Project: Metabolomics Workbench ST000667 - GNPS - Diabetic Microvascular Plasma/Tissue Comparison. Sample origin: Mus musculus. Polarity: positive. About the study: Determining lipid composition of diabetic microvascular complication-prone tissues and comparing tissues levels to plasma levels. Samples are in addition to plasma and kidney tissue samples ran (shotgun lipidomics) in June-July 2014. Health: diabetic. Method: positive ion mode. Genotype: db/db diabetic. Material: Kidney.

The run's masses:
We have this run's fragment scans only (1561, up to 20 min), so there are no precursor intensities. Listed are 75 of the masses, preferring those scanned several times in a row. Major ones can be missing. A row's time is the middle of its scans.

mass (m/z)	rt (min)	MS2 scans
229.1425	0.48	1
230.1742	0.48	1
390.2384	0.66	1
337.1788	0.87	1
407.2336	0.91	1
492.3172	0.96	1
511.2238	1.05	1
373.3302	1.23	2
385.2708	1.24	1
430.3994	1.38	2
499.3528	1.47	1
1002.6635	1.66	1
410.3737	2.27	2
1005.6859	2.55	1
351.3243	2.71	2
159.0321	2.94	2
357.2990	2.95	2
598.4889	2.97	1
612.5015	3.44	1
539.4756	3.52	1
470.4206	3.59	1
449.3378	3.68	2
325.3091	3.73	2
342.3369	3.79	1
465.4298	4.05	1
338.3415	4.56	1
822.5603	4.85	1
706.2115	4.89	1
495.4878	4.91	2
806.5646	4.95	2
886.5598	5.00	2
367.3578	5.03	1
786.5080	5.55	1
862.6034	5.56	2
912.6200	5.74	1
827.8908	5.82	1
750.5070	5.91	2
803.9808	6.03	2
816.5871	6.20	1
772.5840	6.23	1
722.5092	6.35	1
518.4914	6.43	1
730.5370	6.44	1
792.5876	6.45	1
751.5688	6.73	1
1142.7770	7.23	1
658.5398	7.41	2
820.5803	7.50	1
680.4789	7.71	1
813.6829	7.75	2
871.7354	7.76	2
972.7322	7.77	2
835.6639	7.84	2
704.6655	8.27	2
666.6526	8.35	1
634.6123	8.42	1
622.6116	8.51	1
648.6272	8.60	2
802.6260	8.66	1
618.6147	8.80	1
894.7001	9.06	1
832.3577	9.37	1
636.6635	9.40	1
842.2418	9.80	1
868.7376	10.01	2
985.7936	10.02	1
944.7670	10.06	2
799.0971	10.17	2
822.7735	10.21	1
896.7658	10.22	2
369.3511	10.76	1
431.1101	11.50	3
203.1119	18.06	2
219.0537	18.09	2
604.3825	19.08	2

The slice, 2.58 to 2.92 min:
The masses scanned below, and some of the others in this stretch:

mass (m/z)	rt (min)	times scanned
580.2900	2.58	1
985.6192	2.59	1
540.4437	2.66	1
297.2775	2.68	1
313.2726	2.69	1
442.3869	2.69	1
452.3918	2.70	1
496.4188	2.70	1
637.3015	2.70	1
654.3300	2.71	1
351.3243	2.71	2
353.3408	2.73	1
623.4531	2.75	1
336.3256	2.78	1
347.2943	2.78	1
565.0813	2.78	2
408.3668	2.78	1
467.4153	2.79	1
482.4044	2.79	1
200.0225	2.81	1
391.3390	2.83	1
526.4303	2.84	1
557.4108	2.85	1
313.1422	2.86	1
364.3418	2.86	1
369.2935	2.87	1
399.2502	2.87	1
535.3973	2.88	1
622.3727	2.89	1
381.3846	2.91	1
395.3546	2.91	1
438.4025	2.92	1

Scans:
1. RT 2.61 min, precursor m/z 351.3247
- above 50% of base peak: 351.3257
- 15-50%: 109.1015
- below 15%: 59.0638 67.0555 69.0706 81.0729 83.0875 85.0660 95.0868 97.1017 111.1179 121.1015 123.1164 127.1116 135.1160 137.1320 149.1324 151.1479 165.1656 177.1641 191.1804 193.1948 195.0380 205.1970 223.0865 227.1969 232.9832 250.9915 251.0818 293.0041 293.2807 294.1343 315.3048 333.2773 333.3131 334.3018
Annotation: Tentative composition C23H43O2+. (p = 0.89).
Assigned peaks: 67.0555 = C5H7+; 69.0706 = C5H9+; 85.0660 = C5H9O+; 95.0868 = C7H11+; 97.1017 = C7H13+; 109.1015 = C8H13+; 111.1179 = C8H15+; 121.1015 = C9H13+; 123.1164 = C9H15+; 127.1116 = C8H15O+; 135.1160 = C10H15+; 137.1320 = C10H17+; 149.1324 = C11H17+; 151.1479 = C11H19+; 177.1641 = C13H21+; 191.1804 = C14H23+; 193.1948 = C14H25+; 205.1970 = C15H25+; 315.3048 = C23H39+ loss of 2 H2O; 333.3131 = C23H41O+ loss of H2O; 351.3257 = precursor

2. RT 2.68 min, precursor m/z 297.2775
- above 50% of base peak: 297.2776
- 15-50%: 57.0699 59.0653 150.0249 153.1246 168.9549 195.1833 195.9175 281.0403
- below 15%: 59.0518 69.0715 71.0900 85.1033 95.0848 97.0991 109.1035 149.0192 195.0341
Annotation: Tentative composition C19H37O2+. A better scan would help confirm this. Much of the strong signal is not assigned to this ion.

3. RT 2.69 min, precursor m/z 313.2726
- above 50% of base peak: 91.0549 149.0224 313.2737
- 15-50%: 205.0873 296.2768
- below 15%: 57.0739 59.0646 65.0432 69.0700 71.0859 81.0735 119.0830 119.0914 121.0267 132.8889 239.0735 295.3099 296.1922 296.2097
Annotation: Tentative composition C19H37O3+. Another ion of the same compound would help confirm this.

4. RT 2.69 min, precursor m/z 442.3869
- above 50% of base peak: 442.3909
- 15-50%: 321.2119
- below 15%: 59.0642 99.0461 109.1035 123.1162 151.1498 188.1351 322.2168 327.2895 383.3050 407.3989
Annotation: Tentative composition C26H52NO4+.

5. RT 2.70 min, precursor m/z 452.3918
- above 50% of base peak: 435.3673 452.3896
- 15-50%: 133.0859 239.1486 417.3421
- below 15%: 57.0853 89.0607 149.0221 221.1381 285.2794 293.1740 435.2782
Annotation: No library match. Formula: undetermined. Neutral losses: NH3 to 435.3673. Fragments with one fitting formula: 89.0607 C4H9O2+.

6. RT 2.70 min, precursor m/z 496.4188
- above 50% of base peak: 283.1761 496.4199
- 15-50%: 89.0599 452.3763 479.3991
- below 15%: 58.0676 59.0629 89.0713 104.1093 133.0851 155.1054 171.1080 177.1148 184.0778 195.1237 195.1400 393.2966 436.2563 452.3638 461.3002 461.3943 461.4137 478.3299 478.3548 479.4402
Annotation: Tentative composition C26H58NO7+. A better scan would help confirm this.

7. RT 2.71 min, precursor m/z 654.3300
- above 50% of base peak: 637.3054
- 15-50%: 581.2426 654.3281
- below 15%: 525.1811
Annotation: Tentative composition C33H54NO8P2+. (p = 0.51).
Assigned peaks: 525.1811 = C25H35O8P2+; 581.2426 = C29H43O8P2+ loss of C4H11N; 637.3054 = C33H51O8P2+ loss of NH3; 654.3281 = precursor
Structure candidates for C33H50O8P2 [M+NH4]+, most likely first: CC(C)(C)c1ccc(OP2(=O)OCC3(CO2)COP(=O)(Oc2ccc(C(C)(C)C)cc2C(C)(C)C)OC3)c(C(C)(C)C)c1 38%; not listed 62%

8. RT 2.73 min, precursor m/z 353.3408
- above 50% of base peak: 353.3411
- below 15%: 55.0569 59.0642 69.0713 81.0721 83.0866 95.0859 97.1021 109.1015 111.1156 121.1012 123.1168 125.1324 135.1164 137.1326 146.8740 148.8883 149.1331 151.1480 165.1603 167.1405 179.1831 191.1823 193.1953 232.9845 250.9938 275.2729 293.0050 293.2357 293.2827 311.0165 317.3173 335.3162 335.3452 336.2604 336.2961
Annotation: Tentative composition C23H45O2+.

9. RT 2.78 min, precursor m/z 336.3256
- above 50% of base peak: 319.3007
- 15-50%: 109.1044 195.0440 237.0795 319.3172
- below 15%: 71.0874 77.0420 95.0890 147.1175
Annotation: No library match. Formula candidates: C22H42NO+, score 0.56. If right, neutral C22H41NO, [M+H]+. If C22H42NO+: fragment formulas: 319.3007 C22H39O+, 147.1175 C11H15+. Neutral losses: NH3 to 319.3007.

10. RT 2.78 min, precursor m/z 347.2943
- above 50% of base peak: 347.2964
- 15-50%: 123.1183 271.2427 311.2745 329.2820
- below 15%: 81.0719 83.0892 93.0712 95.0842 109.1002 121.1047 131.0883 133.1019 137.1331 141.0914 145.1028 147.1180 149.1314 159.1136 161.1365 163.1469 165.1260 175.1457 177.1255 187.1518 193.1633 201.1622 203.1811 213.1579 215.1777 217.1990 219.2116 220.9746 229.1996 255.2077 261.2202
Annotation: The ion is C23H39O2+. A better scan would help confirm this.

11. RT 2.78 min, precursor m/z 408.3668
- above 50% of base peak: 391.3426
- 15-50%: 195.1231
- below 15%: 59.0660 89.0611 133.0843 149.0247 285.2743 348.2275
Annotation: [M+NH4]+ of C22H46O5; a weak lead is 2-[2-[2-(2-tetradecoxyethoxy)ethoxy]ethoxy]ethanol, CCCCCCCCCCCCCCOCCOCCOCCOCCO or something close to it. (p = 0.59). Likely class: Organooxygen compounds.
Assigned peaks: 195.1231 = C8H19O5+; 391.3426 = C22H47O5+ loss of NH3

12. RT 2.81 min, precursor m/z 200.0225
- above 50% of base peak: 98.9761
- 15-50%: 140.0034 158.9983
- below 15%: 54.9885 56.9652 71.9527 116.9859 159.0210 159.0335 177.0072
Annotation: Reads as calcium adduct ion (CaC6H10NO4+). (p = 0.80)

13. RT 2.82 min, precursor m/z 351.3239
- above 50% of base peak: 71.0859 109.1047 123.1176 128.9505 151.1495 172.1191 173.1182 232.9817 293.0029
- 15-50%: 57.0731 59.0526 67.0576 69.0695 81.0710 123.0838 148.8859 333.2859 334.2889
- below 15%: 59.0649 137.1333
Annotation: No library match. Formula: undetermined. Fragments with one fitting formula: 151.1495 C11H19+, 137.1333 C10H17+, 123.1176 C9H15+, 81.0710 C6H9+, 71.0859 C5H11+, 69.0695 C5H9+.

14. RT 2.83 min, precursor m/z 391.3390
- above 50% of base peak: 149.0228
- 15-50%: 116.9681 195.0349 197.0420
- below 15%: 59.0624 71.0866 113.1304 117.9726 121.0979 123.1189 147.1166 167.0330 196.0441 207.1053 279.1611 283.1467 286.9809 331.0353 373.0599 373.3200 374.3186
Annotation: Appears at about the same time as scan 11, and the two masses fit one molecule, C22H46O5, as [M+NH4]+ there and [M+H]+ here. So this ion is probably C22H47O5+.

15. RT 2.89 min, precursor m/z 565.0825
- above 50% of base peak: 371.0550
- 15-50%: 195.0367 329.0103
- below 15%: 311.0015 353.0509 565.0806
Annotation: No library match. Formula candidates: C16H27N2O16P2+, score 0.30.

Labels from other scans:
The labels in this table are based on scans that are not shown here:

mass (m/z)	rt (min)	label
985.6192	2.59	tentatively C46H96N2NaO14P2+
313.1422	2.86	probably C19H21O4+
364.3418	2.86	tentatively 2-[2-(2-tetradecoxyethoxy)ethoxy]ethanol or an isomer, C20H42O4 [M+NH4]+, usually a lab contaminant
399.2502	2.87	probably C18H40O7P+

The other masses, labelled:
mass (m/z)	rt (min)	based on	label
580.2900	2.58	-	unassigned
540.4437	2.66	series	probably an ethoxylated polymer, in a series with steps of C2H4O
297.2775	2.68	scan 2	tentatively C19H37O2+ (the spectrum may be mixed)
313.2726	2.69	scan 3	tentatively C19H37O3+
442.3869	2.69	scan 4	tentatively C26H52NO4+
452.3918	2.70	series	probably an ethoxylated polymer, in a series with steps of C2H4O
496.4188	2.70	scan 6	tentatively C26H58NO7+, in a PEG-type series, so probably a contaminant
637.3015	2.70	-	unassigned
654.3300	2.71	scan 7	tentatively C33H54NO8P2+
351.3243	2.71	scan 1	tentatively C23H43O2+
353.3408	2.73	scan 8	tentatively C23H45O2+
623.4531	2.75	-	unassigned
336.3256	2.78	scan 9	unassigned
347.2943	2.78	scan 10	probably C23H39O2+
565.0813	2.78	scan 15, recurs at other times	unassigned (perhaps background, or a peak's tail)
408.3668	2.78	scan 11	tentatively 2-[2-[2-(2-tetradecoxyethoxy)ethoxy]ethoxy]ethanol or an isomer, C22H46O5 [M+NH4]+, usually a lab contaminant
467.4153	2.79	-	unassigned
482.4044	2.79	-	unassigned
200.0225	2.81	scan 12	probably a calcium adduct ion
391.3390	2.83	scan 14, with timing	probably [M+H]+ of the molecule that gives 408.3668 (C22H46O5), usually a lab contaminant
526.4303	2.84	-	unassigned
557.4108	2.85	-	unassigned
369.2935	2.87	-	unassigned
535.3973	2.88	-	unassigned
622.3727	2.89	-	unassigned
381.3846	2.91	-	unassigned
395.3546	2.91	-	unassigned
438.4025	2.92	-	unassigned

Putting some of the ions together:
- At 2.78 min, 2 masses probably come from one molecule, tentatively 2-[2-[2-(2-tetradecoxyethoxy)ethoxy]ethoxy]ethanol or an isomer (C22H46O5), usually a lab contaminant: 408.3668 [M+NH4]+ and 391.3390 [M+H]+.